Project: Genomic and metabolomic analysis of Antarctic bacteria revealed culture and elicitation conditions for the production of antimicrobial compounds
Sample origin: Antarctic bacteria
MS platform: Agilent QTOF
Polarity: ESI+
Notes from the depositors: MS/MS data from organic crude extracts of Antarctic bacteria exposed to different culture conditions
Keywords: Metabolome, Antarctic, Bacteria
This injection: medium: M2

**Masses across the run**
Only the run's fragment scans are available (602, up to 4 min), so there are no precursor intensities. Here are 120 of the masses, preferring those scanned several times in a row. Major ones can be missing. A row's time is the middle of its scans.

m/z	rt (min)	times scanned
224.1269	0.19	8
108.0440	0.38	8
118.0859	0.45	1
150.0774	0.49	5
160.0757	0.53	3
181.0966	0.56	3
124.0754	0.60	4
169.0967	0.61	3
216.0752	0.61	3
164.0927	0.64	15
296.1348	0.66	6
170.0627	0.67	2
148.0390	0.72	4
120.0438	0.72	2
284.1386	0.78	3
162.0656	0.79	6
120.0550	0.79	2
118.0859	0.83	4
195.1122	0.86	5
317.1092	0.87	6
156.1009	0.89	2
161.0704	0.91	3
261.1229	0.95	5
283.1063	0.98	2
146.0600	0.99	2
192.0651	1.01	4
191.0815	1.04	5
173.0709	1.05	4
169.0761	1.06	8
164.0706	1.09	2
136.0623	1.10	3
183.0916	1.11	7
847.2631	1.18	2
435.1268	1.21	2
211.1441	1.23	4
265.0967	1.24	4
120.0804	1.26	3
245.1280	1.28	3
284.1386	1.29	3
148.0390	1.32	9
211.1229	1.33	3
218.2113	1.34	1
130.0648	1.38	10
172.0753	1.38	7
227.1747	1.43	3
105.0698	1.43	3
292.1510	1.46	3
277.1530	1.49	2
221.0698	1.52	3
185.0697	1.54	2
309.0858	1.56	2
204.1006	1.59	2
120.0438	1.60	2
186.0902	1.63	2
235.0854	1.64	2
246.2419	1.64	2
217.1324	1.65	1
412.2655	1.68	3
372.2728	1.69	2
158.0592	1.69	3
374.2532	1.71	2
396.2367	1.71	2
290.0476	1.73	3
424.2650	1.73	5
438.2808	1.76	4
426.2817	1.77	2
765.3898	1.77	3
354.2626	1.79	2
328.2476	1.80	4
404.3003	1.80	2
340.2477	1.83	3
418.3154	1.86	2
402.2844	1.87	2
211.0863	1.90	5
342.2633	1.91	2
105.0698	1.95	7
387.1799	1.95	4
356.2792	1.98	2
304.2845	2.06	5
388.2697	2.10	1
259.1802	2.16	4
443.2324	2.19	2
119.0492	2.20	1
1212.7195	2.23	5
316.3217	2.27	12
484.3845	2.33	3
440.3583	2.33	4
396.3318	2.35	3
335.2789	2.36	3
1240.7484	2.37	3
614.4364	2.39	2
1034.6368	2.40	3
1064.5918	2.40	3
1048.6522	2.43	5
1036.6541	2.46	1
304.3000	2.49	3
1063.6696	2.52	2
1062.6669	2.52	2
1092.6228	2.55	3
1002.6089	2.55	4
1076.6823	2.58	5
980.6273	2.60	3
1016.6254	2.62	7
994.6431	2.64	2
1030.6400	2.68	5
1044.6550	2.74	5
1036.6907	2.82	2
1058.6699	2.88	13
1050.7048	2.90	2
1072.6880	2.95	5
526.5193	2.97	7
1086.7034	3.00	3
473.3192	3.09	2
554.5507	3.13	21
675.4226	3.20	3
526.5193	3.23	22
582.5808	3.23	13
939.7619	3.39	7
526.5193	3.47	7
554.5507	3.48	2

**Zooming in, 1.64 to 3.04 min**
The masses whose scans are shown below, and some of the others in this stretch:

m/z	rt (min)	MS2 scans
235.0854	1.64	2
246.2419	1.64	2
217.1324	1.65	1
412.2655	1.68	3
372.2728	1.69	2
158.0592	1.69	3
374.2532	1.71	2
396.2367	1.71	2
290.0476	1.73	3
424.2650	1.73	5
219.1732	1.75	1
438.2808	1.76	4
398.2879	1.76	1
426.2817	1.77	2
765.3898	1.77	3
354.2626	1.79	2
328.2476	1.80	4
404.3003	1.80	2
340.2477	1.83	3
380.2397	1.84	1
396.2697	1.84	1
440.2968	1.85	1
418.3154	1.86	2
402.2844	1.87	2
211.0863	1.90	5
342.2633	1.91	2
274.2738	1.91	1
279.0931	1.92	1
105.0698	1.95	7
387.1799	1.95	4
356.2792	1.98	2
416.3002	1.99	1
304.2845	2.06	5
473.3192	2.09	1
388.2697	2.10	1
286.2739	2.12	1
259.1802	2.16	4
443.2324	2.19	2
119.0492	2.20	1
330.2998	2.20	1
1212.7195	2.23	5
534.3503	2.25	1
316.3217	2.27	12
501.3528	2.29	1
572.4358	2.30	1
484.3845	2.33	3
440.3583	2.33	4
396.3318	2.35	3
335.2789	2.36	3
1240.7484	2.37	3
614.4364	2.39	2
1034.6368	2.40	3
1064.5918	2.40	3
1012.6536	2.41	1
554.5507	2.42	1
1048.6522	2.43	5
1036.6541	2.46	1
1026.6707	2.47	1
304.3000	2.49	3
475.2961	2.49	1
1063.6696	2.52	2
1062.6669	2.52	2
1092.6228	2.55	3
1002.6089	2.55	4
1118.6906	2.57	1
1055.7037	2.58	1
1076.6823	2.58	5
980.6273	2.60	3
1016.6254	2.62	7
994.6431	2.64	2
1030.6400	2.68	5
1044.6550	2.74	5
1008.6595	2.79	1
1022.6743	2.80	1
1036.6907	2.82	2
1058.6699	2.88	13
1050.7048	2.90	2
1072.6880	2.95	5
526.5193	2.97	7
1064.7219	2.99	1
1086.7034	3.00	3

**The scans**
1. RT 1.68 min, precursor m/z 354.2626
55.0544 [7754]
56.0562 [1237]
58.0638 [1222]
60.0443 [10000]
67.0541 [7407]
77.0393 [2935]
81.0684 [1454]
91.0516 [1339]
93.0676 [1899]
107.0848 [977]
C20H36NO4+; most likely C20H35NO4 as [M+H]+. No structure assigned. (p = 0.82).
Assigned peaks:
- 55.0544 C4H7+
- 58.0638 C3H8N+
- 60.0443 C2H6NO+
- 67.0541 C5H7+
- 77.0393 C6H5+
- 81.0684 C6H9+
- 107.0848 C8H11+

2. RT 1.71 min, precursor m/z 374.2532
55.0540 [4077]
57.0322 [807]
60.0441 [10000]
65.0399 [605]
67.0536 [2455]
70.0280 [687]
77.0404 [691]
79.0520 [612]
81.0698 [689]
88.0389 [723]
C19H36NO6+; most likely C19H35NO6 as [M+H]+. No structure assigned. (p = 0.90).
Assigned peaks:
- 55.0540 C4H7+
- 57.0322 C3H5O+
- 60.0441 C2H6NO+
- 65.0399 C5H5+
- 67.0536 C5H7+
- 70.0280 C3H4NO+
- 81.0698 C6H9+
- 88.0389 C3H6NO2+

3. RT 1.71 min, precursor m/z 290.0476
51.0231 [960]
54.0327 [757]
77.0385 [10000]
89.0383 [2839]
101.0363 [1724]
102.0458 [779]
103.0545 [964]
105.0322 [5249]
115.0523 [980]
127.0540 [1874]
Candidate ion formulas, none certain: C14H12NO4S+ 0.54. The first would be C14H11NO4S as [M+H]+. Under C14H12NO4S+: assigned ions: 127.0540 C10H7+, 115.0523 C9H7+, 105.0322 C7H5O+, 103.0545 C8H7+, 89.0383 C7H5+, 77.0385 C6H5+, 54.0327 C3H4N+, 51.0231 C4H3+. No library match.

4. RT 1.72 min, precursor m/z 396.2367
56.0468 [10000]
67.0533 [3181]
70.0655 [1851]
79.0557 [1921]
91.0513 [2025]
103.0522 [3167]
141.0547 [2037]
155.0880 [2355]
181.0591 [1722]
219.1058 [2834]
Comes out with scan 2, and the two masses fit one molecule, C19H35NO6, as [M+H]+ there and [M+Na]+ here. Going by this scan only: Ion formula probably C21H34NO6+. A better scan would help confirm this.

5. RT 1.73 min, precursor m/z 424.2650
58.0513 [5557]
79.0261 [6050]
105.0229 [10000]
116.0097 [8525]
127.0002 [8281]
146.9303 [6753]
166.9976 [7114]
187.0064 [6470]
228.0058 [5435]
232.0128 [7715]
No formula scored well. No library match.

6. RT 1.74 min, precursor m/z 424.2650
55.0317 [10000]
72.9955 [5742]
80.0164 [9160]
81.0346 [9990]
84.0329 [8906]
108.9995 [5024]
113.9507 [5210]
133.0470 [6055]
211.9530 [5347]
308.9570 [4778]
By mass alone: 81.0346 C5H5O+. No formula scored well. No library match.

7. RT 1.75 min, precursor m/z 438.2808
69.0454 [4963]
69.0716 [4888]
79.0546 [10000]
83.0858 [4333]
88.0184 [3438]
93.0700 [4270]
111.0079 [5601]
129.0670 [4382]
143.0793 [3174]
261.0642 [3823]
By mass alone: 111.0079 C5H3O3+, 93.0700 C7H9+, 83.0858 C6H11+, 79.0546 C6H7+, 69.0454 C3H5N2+. No formula scored well. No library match.

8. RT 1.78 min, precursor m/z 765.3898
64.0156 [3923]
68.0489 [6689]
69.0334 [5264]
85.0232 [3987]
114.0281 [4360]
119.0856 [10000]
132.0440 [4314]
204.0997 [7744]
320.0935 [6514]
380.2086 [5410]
By mass alone: 119.0856 C9H11+. No formula scored well. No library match.

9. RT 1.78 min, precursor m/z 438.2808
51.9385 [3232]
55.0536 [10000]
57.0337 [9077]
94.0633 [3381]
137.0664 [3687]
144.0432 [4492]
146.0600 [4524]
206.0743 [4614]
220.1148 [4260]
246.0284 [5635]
By mass alone: 57.0337 C3H5O+, 55.0536 C4H7+. No formula scored well. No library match.

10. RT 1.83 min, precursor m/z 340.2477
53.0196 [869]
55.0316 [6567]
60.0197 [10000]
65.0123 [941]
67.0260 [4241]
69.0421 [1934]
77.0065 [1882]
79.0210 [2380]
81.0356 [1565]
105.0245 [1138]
The ion is C19H34NO4+. A better scan would help confirm this.

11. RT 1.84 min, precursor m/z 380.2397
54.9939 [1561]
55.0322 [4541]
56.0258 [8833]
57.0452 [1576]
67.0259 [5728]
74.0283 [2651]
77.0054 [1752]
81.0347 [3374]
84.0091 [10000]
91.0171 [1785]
By mass alone: 84.0091 C3H2NO2+, 81.0347 C5H5O+, 57.0452 C2H5N2+. No formula scored well. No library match.

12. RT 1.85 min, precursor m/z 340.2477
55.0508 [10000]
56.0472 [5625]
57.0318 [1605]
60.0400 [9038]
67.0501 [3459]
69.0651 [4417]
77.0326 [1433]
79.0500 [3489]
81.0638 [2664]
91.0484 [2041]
The ion is C19H34NO4+. A better scan would help confirm this. Some main peaks are unassigned, so the spectrum may be mixed.

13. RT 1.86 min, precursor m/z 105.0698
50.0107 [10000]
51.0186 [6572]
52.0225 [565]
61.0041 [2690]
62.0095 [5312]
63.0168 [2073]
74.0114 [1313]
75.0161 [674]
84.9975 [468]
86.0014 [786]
The ion is C8H9+. Some main peaks are unassigned, so the spectrum may be mixed.

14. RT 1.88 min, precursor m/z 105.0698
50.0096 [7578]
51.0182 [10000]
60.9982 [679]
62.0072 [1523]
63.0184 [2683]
The ion is C8H9+. Some main peaks are unassigned, so the spectrum may be mixed.

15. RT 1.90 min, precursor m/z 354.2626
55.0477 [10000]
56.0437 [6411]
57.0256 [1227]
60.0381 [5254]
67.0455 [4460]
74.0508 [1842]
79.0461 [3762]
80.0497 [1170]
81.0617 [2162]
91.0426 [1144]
Ion formula probably C18H37NNaO4+. Another ion of the same compound would help confirm this. Some main peaks are unassigned, so the spectrum may be mixed.

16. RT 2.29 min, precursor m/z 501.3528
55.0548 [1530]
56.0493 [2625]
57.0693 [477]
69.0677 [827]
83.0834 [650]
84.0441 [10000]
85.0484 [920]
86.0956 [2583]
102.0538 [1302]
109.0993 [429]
The ion is C26H49N2O7+. (p = 0.94). Class: Carboxylic acids and derivatives.
Assigned peaks:
- 55.0548 C4H7+
- 56.0493 C3H6N+
- 57.0693 C4H9+
- 84.0441 C4H6NO+
- 86.0956 C5H12N+
- 102.0538 C4H8NO2+
- 109.0993 C8H13+

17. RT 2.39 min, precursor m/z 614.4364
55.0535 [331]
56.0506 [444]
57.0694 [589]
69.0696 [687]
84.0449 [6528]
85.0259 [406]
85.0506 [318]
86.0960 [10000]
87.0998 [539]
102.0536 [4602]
By mass alone: 102.0536 C4H8NO2+, 86.0960 C5H12N+, 84.0449 C4H6NO+, 69.0696 C5H9+, 57.0694 C4H9+. No formula scored well. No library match.

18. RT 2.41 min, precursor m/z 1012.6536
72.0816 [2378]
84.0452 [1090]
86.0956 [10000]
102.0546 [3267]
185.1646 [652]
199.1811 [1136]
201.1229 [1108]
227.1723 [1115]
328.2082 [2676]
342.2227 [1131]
The ion is C50H90N7O14+. (p = 0.91).
Assigned peaks:
- 72.0816 C4H10N+
- 84.0452 C4H6NO+
- 86.0956 C5H12N+
- 102.0546 C4H8NO2+
- 185.1646 C10H21N2O+
- 199.1811 C11H23N2O+
- 201.1229 C9H17N2O3+

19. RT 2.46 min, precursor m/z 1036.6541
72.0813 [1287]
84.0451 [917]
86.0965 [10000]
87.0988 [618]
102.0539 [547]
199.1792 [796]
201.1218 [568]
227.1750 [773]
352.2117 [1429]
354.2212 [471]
By mass alone: 102.0539 C4H8NO2+, 86.0965 C5H12N+, 84.0451 C4H6NO+, 72.0813 C4H10N+. No formula scored well. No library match. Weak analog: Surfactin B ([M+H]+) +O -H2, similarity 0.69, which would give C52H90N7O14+.

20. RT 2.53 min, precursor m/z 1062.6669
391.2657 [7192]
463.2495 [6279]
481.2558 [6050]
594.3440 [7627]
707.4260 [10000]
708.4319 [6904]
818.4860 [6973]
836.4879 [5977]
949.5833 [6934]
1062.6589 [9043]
C52H93N7NaO14+; most likely C52H93N7O14 as [M+Na]+. No structure assigned. A better scan would help confirm this. (p = 0.73)

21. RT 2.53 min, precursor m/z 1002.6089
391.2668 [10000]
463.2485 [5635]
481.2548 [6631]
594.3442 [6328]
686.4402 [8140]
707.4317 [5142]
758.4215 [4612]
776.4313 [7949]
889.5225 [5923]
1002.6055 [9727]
[M+Na]+ of C49H85N7O13; a weak lead is CC(C)CCCCCCC1CC(=O)NC(CCC(=O)O)C(=O)NC(CC(C)C)C(=O)NC(CC(C)C)C(=O)NC(C(C)C)C(=O)NC(CC(=O)O)C(=O)NC(CC(C)C)C(=O)NC(C(C)C)C(=O)O1 or something close to it. (p = 0.52) Class: Peptidomimetics.

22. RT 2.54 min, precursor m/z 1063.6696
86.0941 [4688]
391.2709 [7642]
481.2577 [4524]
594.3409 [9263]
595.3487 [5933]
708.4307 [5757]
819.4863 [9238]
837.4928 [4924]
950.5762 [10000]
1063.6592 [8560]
C52H93N7NaO14+; most likely C52H93N7O14 as [M+Na]+. No structure assigned. The selected precursor is its M+1 isotope peak. (p = 0.73)

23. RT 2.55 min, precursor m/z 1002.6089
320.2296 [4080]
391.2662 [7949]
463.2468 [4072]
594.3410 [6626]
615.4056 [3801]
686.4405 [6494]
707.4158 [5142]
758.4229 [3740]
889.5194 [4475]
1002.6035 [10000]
[M+Na]+ of C49H85N7O13; a weak lead is CC(C)CCCCCCC1CC(=O)NC(CCC(=O)O)C(=O)NC(CC(C)C)C(=O)NC(CC(C)C)C(=O)NC(C(C)C)C(=O)NC(CC(=O)O)C(=O)NC(CC(C)C)C(=O)NC(C(C)C)C(=O)O1 or something close to it. (p = 0.52) Class: Peptidomimetics.

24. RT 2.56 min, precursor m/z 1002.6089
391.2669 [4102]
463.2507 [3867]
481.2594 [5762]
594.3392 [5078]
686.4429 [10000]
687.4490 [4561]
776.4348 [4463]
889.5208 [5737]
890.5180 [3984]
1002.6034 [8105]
[M+Na]+ of C49H85N7O13; a weak lead is CC(C)CCCCCCC1CC(=O)NC(CCC(=O)O)C(=O)NC(CC(C)C)C(=O)NC(CC(C)C)C(=O)NC(C(C)C)C(=O)NC(CC(=O)O)C(=O)NC(CC(C)C)C(=O)NC(C(C)C)C(=O)O1 or something close to it. (p = 0.52) Class: Peptidomimetics. A better scan would help confirm this.

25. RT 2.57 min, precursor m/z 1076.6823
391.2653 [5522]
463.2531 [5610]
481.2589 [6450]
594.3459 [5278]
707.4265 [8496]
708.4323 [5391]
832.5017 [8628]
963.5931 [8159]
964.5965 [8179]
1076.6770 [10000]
C53H95N7NaO14+; most likely C53H95N7O14 as [M+Na]+. No structure assigned. (p = 0.86)

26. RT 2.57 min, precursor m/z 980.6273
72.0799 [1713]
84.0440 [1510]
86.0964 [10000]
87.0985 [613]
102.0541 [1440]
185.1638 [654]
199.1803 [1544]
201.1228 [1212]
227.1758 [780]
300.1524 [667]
Appears at about the same time as scan 21, and together they fit one molecule, C49H85N7O13, as [M+Na]+ there and [M+H]+ here. That would make the ion C49H86N7O13+.
Assigned peaks:
- 72.0799 C4H10N+
- 84.0440 C4H6NO+
- 86.0964 C5H12N+
- 102.0541 C4H8NO2+
- 185.1638 C10H21N2O+
- 199.1803 C11H23N2O+
- 201.1228 C9H17N2O3+
- 227.1758 C12H23N2O2+

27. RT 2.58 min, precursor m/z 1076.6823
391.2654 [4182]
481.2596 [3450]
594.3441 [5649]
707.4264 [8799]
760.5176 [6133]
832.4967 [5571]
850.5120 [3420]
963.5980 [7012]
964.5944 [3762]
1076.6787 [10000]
C53H95N7NaO14+; most likely C53H95N7O14 as [M+Na]+. No structure assigned. (p = 0.86)

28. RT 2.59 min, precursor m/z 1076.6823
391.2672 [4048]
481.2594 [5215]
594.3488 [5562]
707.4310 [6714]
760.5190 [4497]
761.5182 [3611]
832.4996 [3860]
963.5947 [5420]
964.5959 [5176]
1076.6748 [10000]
C53H95N7NaO14+; most likely C53H95N7O14 as [M+Na]+. No structure assigned. (p = 0.86)

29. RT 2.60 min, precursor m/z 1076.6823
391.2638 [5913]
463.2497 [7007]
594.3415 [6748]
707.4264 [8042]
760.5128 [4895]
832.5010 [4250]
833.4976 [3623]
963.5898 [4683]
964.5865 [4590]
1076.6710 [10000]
C53H95N7NaO14+; most likely C53H95N7O14 as [M+Na]+. No structure assigned. (p = 0.85)

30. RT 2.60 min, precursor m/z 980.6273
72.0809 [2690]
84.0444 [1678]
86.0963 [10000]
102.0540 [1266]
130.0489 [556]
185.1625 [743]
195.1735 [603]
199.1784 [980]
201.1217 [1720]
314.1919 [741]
Appears at about the same time as scan 21, and together they fit one molecule, C49H85N7O13, as [M+Na]+ there and [M+H]+ here. The ion is then C49H86N7O13+.
Assigned peaks:
- 72.0809 C4H10N+
- 84.0444 C4H6NO+
- 86.0963 C5H12N+
- 102.0540 C4H8NO2+
- 130.0489 C5H8NO3+
- 195.1735 C13H23O+
- 201.1217 C9H17N2O3+

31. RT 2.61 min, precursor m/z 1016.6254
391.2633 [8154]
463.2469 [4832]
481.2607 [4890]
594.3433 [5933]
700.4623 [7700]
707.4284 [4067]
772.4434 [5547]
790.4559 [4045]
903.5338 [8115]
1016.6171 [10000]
C50H87N7NaO13+; most likely C50H87N7O13 as [M+Na]+. No structure assigned. (p = 0.89)

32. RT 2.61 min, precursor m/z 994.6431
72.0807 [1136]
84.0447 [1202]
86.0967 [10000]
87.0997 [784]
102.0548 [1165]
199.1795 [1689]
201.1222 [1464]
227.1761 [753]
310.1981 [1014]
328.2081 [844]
Appears at about the same time as scan 31, and together they fit one molecule, C50H87N7O13, as [M+Na]+ there and [M+H]+ here. The ion is then C50H88N7O13+.
Assigned peaks:
- 72.0807 C4H10N+
- 84.0447 C4H6NO+
- 86.0967 C5H12N+
- 102.0548 C4H8NO2+
- 199.1795 C11H23N2O+
- 201.1222 C9H17N2O3+
- 227.1761 C12H23N2O2+
Structure candidates for C50H87N7O13 [M+H]+, most likely first:
- CCCCCCCCCC1CC(=O)NC(CCC(=O)O)C(=O)NC(CC(C)C)C(=O)NC(CC(C)C)C(=O)NC(C(C)C)C(=O)NC(CC(=O)O)C(=O)NC(CC(C)C)C(=O)NC(CC(C)C)C(=O)O1 0.23
- Lipopeptide NO, CC(C)CCCCCCC1CC(=O)NC(CCC(=O)O)C(=O)NC(CC(C)C)C(=O)NC(CC(C)C)C(=O)NC(C(C)C)C(=O)NC(CC(=O)O)C(=O)NC(CC(C)C)C(=O)NC(CC(C)C)C(=O)O1 0.20
- something else 0.57

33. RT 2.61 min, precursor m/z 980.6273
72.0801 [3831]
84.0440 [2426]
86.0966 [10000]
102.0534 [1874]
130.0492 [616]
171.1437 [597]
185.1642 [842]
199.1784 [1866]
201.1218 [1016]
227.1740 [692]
Elutes with scan 21, and the two masses fit one molecule, C49H85N7O13, as [M+Na]+ there and [M+H]+ here. That would make the ion C49H86N7O13+.
Assigned peaks:
- 72.0801 C4H10N+
- 84.0440 C4H6NO+
- 86.0966 C5H12N+
- 130.0492 C5H8NO3+
- 185.1642 C10H21N2O+
- 201.1218 C9H17N2O3+
- 227.1740 C12H23N2O2+

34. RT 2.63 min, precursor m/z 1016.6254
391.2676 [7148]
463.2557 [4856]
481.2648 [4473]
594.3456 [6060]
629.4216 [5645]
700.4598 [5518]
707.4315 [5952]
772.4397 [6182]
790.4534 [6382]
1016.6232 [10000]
C50H87N7NaO13+; most likely C50H87N7O13 as [M+Na]+. No structure assigned. (p = 0.90)

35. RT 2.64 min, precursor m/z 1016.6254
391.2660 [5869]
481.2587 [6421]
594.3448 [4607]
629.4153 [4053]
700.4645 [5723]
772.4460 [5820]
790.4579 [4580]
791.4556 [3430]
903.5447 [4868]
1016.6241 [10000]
C50H87N7NaO13+; most likely C50H87N7O13 as [M+Na]+. No structure assigned. (p = 0.89) Class: Peptidomimetics.

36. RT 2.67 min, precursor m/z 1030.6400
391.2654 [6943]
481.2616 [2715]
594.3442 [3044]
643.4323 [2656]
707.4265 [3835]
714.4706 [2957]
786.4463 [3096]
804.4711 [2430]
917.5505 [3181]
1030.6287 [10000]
[M+Na]+ of C51H89N7O13; a weak lead is Digyalipopeptide A, CC(C)CCCCCCCCCC1CC(=O)NC(CCC(=O)O)C(=O)NC(C(C)C)C(=O)NC(CC(=O)O)C(=O)NC(CC(C)C)C(=O)NC(C(C)C)C(=O)NC(CC(C)C)C(=O)NC(C(C)C)C(=O)O1 or something close to it. (p = 0.51)

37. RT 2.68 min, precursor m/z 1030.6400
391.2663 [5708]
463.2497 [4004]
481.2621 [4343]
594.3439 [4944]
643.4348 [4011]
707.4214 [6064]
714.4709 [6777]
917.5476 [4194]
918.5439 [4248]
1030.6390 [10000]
C51H89N7NaO13+; most likely C51H89N7O13 as [M+Na]+. No structure assigned. (p = 0.91).
Structure candidates for C51H89N7O13 [M+Na]+, most likely first:
- Surfactin A, CC(C)CCCCCCCC1CC(=O)NC(CCC(=O)O)C(=O)NC(CC(C)C)C(=O)NC(CC(C)C)C(=O)NC(C(C)C)C(=O)NC(CC(=O)O)C(=O)NC(CC(C)C)C(=O)NC(CC(C)C)C(=O)O1 0.04
- CCC(C)C1NC(=O)C(CC(C)C)NC(=O)C(CC(=O)O)NC(=O)C(C(C)C)NC(=O)C(CC(C)C)NC(=O)C(CC(C)C)NC(=O)C(CCC(=O)O)NC(=O)CC(CCCCCCCC(C)C)OC1=O 0.04
- Gageostatin C, CCC(C)CC(C)CCCC=CC(=O)NC(CCC(=O)O)C(=O)NC(CC(C)C)C(=O)NC(CC(C)C)C(=O)NC(C(=O)NC(CC(=O)O)C(=O)NC(CC(C)C)C(=O)NC(CC(C)C)C(=O)O)C(C)C 0.03
- something else 0.89

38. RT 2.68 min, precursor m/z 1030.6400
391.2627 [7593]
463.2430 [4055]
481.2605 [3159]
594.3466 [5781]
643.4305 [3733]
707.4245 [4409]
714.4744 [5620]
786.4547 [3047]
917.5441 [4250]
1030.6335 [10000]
[M+Na]+ of C51H89N7O13; a weak lead is Digyalipopeptide A, CC(C)CCCCCCCCCC1CC(=O)NC(CCC(=O)O)C(=O)NC(C(C)C)C(=O)NC(CC(=O)O)C(=O)NC(CC(C)C)C(=O)NC(C(C)C)C(=O)NC(CC(C)C)C(=O)NC(C(C)C)C(=O)O1 or something close to it. A better scan would help confirm this. (p = 0.51)

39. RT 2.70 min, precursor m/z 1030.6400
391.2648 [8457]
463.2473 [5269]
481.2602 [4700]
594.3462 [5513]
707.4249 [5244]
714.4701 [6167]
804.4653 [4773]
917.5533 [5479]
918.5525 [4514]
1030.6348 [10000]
[M+Na]+ of C51H89N7O13; a weak lead is Digyalipopeptide A, CC(C)CCCCCCCCCC1CC(=O)NC(CCC(=O)O)C(=O)NC(C(C)C)C(=O)NC(CC(=O)O)C(=O)NC(CC(C)C)C(=O)NC(C(C)C)C(=O)NC(CC(C)C)C(=O)NC(C(C)C)C(=O)O1 or something close to it. (p = 0.51)

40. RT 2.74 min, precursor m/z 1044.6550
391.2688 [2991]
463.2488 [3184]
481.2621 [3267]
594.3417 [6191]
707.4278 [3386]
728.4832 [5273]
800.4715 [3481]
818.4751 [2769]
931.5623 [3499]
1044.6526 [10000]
C52H91N7NaO13+; most likely C52H91N7O13 as [M+Na]+. No structure assigned. (p = 0.95). Class: Peptidomimetics.
Structure candidates for C52H91N7O13 [M+Na]+, most likely first:
- CCC(C)C1NC(=O)C(CC(C)C)NC(=O)C(CC(=O)O)NC(=O)C(C(C)C)NC(=O)C(CC(C)C)NC(=O)C(CC(C)C)NC(=O)C(CCC(=O)O)NC(=O)CC(CCCCCCCCC(C)C)OC1=O 0.09
- CCC(C)CCCCCCCC1CC(=O)NC(CCC(=O)O)C(=O)NC(CC(C)C)C(=O)NC(CC(C)C)C(=O)NC(C(C)C)C(=O)NC(CC(=O)O)C(=O)NC(CC(C)C)C(=O)NC(CC(C)C)C(=O)O1 0.06
- Surfactin B, CC(C)CCCCCCCCC1CC(=O)NC(CCC(=O)O)C(=O)NC(CC(C)C)C(=O)NC(CC(C)C)C(=O)NC(C(C)C)C(=O)NC(CC(=O)O)C(=O)NC(CC(C)C)C(=O)NC(CC(C)C)C(=O)O1 0.04
- something else 0.81

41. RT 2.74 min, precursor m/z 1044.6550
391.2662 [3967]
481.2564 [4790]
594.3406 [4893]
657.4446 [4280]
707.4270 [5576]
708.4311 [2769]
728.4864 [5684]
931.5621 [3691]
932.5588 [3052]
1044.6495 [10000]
C52H91N7NaO13+; most likely C52H91N7O13 as [M+Na]+. No structure assigned. (p = 0.96). Class: Peptidomimetics.
Structure candidates for C52H91N7O13 [M+Na]+, most likely first:
- CCC(C)C1NC(=O)C(CC(C)C)NC(=O)C(CC(=O)O)NC(=O)C(C(C)C)NC(=O)C(CC(C)C)NC(=O)C(CC(C)C)NC(=O)C(CCC(=O)O)NC(=O)CC(CCCCCCCCC(C)C)OC1=O 0.09
- CCC(C)CCCCCCCC1CC(=O)NC(CCC(=O)O)C(=O)NC(CC(C)C)C(=O)NC(CC(C)C)C(=O)NC(C(C)C)C(=O)NC(CC(=O)O)C(=O)NC(CC(C)C)C(=O)NC(CC(C)C)C(=O)O1 0.06
- Surfactin B, CC(C)CCCCCCCCC1CC(=O)NC(CCC(=O)O)C(=O)NC(CC(C)C)C(=O)NC(CC(C)C)C(=O)NC(C(C)C)C(=O)NC(CC(=O)O)C(=O)NC(CC(C)C)C(=O)NC(CC(C)C)C(=O)O1 0.04
- something else 0.81

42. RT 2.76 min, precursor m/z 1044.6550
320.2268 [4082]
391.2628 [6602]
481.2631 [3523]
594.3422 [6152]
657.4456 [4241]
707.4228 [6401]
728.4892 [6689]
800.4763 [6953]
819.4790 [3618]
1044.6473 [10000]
C52H91N7NaO13+; most likely C52H91N7O13 as [M+Na]+. No structure assigned. (p = 0.97). Class: Peptidomimetics.
Structure candidates for C52H91N7O13 [M+Na]+, most likely first:
- CCC(C)C1NC(=O)C(CC(C)C)NC(=O)C(CC(=O)O)NC(=O)C(C(C)C)NC(=O)C(CC(C)C)NC(=O)C(CC(C)C)NC(=O)C(CCC(=O)O)NC(=O)CC(CCCCCCCCC(C)C)OC1=O 0.09
- CCC(C)CCCCCCCC1CC(=O)NC(CCC(=O)O)C(=O)NC(CC(C)C)C(=O)NC(CC(C)C)C(=O)NC(C(C)C)C(=O)NC(CC(=O)O)C(=O)NC(CC(C)C)C(=O)NC(CC(C)C)C(=O)O1 0.06
- Surfactin B, CC(C)CCCCCCCCC1CC(=O)NC(CCC(=O)O)C(=O)NC(CC(C)C)C(=O)NC(CC(C)C)C(=O)NC(C(C)C)C(=O)NC(CC(=O)O)C(=O)NC(CC(C)C)C(=O)NC(CC(C)C)C(=O)O1 0.04
- something else 0.81

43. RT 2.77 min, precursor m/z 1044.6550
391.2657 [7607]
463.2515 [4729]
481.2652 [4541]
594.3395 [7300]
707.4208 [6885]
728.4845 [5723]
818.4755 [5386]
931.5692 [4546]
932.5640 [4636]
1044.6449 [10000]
C52H91N7NaO13+; most likely C52H91N7O13 as [M+Na]+. No structure assigned. (p = 0.97). Class: Peptidomimetics.
Structure candidates for C52H91N7O13 [M+Na]+, most likely first:
- CCC(C)C1NC(=O)C(CC(C)C)NC(=O)C(CC(=O)O)NC(=O)C(C(C)C)NC(=O)C(CC(C)C)NC(=O)C(CC(C)C)NC(=O)C(CCC(=O)O)NC(=O)CC(CCCCCCCCC(C)C)OC1=O 0.09
- CCC(C)CCCCCCCC1CC(=O)NC(CCC(=O)O)C(=O)NC(CC(C)C)C(=O)NC(CC(C)C)C(=O)NC(C(C)C)C(=O)NC(CC(=O)O)C(=O)NC(CC(C)C)C(=O)NC(CC(C)C)C(=O)O1 0.06
- Surfactin B, CC(C)CCCCCCCCC1CC(=O)NC(CCC(=O)O)C(=O)NC(CC(C)C)C(=O)NC(CC(C)C)C(=O)NC(C(C)C)C(=O)NC(CC(=O)O)C(=O)NC(CC(C)C)C(=O)NC(CC(C)C)C(=O)O1 0.04
- something else 0.81

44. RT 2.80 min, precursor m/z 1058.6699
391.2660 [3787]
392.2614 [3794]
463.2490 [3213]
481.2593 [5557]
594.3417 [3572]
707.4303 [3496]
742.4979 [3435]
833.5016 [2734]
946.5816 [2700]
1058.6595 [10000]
C53H93N7NaO13+; most likely C53H93N7O13 as [M+Na]+. No structure assigned. (p = 0.85). Class: Peptidomimetics.
Structure candidates for C53H93N7O13 [M+Na]+, most likely first:
- Surfactin C, CC(C)CCCCCCCCCC1CC(O)=NC(CCC(=O)O)C(O)=NC(CC(C)C)C(O)=NC(CC(C)C)C(O)=NC(C(C)C)C(O)=NC(CC(=O)O)C(O)=NC(CC(C)C)C(O)=NC(CC(C)C)C(=O)O1 0.16
- CC(C)CCCCCCCCCCC1OC(=O)C(CC(C)C)NC(=O)C(CC(C)C)NC(=O)C(CC(=O)O)NC(=O)C(C(C)C)NC(=O)C(CC(C)C)NC(=O)C(CC(C)C)NC(=O)C(CCC(=O)O)NC1=O 0.11
- CCC(C)CCCCCCCCC1CC(O)=NC(CCC(=O)O)C(O)=NC(CC(C)C)C(O)=NC(CC(C)C)C(O)=NC(C(C)C)C(O)=NC(CC(=O)O)C(O)=NC(CC(C)C)C(O)=NC(CC(C)C)C(=O)O1 0.11
- CCC(C)CCCCCCCC1CC(=O)NC(CCC(=O)OC)C(=O)NC(CC(C)C)C(=O)NC(CC(C)C)C(=O)NC(C(C)C)C(=O)NC(CC(=O)O)C(=O)NC(CC(C)C)C(=O)NC(CC(C)C)C(=O)O1 0.03
- CCCCCCCCCCCCCCC1CC(O)=NC(CCC(=O)O)C(O)=NC(CC(C)C)C(O)=NC(CC(C)C)C(O)=NC(C)C(O)=NC(CC(=O)O)C(O)=NC(CC(C)C)C(O)=NC(CC(C)C)C(=O)O1 0.03
- something else 0.56

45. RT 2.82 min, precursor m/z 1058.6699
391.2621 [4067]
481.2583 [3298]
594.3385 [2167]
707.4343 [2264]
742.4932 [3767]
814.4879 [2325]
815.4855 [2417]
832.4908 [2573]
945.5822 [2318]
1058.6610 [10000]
C53H93N7NaO13+; most likely C53H93N7O13 as [M+Na]+. No structure assigned. (p = 0.81) Class: Peptidomimetics.

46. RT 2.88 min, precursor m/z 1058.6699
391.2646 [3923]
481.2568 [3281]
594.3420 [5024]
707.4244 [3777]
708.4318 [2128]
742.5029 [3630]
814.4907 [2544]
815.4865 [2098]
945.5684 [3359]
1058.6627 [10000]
C53H93N7NaO13+; most likely C53H93N7O13 as [M+Na]+. No structure assigned. (p = 0.92) Class: Peptidomimetics.

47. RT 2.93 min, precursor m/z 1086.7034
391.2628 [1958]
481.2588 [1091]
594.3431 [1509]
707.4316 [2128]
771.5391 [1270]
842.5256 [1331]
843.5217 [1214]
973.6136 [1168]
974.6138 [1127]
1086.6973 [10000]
C55H97N7NaO13+; most likely C55H97N7O13 as [M+Na]+. No structure assigned. (p = 0.92) Class: Peptidomimetics. Another ion of the same compound would help confirm this.

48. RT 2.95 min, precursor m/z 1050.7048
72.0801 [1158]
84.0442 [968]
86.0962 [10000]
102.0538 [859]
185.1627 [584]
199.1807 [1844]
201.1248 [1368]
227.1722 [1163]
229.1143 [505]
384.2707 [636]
The ion is C54H96N7O13+. (p = 1.00). Class: Peptidomimetics.
Assigned peaks:
- 72.0801 C4H10N+
- 84.0442 C4H6NO+
- 86.0962 C5H12N+
- 102.0538 C4H8NO2+
- 199.1807 C11H23N2O+
- 229.1143 C5H17N4O6+

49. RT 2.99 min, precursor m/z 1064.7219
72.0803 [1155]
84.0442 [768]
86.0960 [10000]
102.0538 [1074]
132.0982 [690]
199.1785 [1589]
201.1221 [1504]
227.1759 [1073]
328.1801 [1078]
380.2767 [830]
Appears at about the same time as scan 47, and together they fit one molecule, C55H97N7O13, as [M+Na]+ there and [M+H]+ here. That would make the ion C55H98N7O13+.
Assigned peaks:
- 72.0803 C4H10N+
- 84.0442 C4H6NO+
- 86.0960 C5H12N+
- 102.0538 C4H8NO2+
- 201.1221 C9H17N2O3+
- 227.1759 C12H23N2O2+

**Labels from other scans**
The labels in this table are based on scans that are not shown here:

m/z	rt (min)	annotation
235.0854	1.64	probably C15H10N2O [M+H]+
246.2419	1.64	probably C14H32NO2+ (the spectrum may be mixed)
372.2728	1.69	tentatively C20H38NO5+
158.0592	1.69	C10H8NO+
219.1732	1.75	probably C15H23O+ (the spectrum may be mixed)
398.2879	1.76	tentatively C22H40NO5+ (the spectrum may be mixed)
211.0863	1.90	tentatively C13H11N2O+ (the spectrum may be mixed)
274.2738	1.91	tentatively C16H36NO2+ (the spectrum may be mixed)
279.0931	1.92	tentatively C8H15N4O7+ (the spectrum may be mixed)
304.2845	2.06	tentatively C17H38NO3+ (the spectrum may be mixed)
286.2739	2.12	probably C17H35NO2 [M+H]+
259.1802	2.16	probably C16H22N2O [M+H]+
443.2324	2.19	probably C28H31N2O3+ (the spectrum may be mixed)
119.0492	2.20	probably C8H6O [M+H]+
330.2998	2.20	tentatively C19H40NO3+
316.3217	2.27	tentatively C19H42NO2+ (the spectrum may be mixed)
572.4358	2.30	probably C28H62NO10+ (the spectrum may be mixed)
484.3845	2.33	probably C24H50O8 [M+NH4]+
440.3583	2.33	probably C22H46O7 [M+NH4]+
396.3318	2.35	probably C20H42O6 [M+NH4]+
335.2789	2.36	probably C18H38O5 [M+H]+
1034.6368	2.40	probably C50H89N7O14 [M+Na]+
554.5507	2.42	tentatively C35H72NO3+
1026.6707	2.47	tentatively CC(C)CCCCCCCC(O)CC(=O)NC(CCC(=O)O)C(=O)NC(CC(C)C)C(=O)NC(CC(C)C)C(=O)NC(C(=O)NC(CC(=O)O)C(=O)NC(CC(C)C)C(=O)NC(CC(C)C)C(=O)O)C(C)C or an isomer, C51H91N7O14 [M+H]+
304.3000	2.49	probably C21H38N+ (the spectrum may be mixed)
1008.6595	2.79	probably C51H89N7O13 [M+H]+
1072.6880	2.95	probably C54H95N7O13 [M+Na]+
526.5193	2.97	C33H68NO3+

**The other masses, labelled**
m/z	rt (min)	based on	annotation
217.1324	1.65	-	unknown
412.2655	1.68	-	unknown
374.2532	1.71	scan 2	probably C19H35NO6 [M+H]+
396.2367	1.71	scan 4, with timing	tentatively C21H34NO6+, though it may just be [M+Na]+ of the molecule that gives 374.2532 (C19H35NO6)
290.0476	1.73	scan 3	unknown
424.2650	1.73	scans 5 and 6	unknown
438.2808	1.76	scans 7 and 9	unknown
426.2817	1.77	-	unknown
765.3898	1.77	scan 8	unknown
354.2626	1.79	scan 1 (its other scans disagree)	probably C20H35NO4 [M+H]+
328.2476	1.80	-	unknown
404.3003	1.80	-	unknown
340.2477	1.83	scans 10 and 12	probably C19H34NO4+
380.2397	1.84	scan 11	unknown
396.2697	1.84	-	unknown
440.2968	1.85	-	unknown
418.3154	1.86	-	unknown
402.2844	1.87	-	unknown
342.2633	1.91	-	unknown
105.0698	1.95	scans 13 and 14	probably C8H9+ (the spectrum may be mixed)
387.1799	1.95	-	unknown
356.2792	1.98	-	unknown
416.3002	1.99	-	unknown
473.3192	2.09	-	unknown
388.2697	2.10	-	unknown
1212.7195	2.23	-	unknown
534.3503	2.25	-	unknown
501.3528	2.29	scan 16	C26H49N2O7+
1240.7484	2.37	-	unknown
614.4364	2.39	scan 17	unknown
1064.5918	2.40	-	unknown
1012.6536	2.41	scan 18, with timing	probably [M+H]+ of the molecule that gives 1034.6368 (C50H89N7O14)
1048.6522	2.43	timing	probably [M+Na]+ of the molecule that gives 1026.6707 (C51H91N7O14)
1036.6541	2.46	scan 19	unknown
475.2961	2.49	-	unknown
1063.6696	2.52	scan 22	perhaps an isotope peak of C52H93N7NaO14+
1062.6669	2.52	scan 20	probably C52H93N7O14 [M+Na]+
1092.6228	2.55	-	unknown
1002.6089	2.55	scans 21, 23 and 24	tentatively CC(C)CCCCCCC1CC(=O)NC(CCC(=O)O)C(=O)NC(CC(C)C)C(=O)NC(CC(C)C)C(=O)NC(C(C)C)C(=O)NC(CC(=O)O)C(=O)NC(CC(C)C)C(=O)NC(C(C)C)C(=O)O1 or an isomer, C49H85N7O13 [M+Na]+
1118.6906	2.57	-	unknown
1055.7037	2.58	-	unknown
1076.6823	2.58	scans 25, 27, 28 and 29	probably C53H95N7O14 [M+Na]+
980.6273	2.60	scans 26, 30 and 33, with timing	probably [M+H]+ of the molecule that gives 1002.6089 (C49H85N7O13)
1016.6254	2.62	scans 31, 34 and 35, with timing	probably [M+Na]+ of the molecule that gives 994.6431 (C50H87N7O13)
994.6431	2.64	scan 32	probably C50H87N7O13 [M+H]+
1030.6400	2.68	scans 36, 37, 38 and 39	tentatively Digyalipopeptide A or an isomer, C51H89N7O13 [M+Na]+
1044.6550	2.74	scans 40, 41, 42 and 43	probably C52H91N7O13 [M+Na]+
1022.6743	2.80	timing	probably [M+H]+ of the molecule that gives 1044.6550 (C52H91N7O13)
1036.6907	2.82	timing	probably [M+H]+ of the molecule that gives 1058.6699 (C53H93N7O13)
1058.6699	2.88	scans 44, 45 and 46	probably C53H93N7O13 [M+Na]+
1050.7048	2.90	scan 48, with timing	probably [M+H]+ of the molecule that gives 1072.6880 (C54H95N7O13)
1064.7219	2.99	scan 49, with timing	probably [M+H]+ of the molecule that gives 1086.7034 (C55H97N7O13)
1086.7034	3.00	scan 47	probably C55H97N7O13 [M+Na]+

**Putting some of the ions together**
- At 2.40 min, 2 masses probably come from one molecule, C50H89N7O14: 1034.6368 [M+Na]+ and 1012.6536 [M+H]+.
- At 2.47 min, 2 masses probably come from one molecule, tentatively CC(C)CCCCCCCC(O)CC(=O)NC(CCC(=O)O)C(=O)NC(CC(C)C)C(=O)NC(CC(C)C)C(=O)NC(C(=O)NC(CC(=O)O)C(=O)NC(CC(C)C)C(=O)NC(CC(C)C)C(=O)O)C(C)C or an isomer (C51H91N7O14): 1026.6707 [M+H]+ and 1048.6522 [M+Na]+.
- At 2.55 min, 2 masses probably come from one molecule, tentatively CC(C)CCCCCCC1CC(=O)NC(CCC(=O)O)C(=O)NC(CC(C)C)C(=O)NC(CC(C)C)C(=O)NC(C(C)C)C(=O)NC(CC(=O)O)C(=O)NC(CC(C)C)C(=O)NC(C(C)C)C(=O)O1 or an isomer (C49H85N7O13): 1002.6089 [M+Na]+ and 980.6273 [M+H]+.
- At 2.64 min, 2 masses probably come from one molecule, C50H87N7O13: 994.6431 [M+H]+ and 1016.6254 [M+Na]+.
- At 2.74 min, 2 masses probably come from one molecule, C52H91N7O13: 1044.6550 [M+Na]+ and 1022.6743 [M+H]+.
- At 2.88 min, 2 masses probably come from one molecule, C53H93N7O13: 1058.6699 [M+Na]+ and 1036.6907 [M+H]+.
- At 2.95 min, 2 masses probably come from one molecule, C54H95N7O13: 1072.6880 [M+Na]+ and 1050.7048 [M+H]+.
- At 3.00 min, 2 masses probably come from one molecule, C55H97N7O13: 1086.7034 [M+Na]+ and 1064.7219 [M+H]+.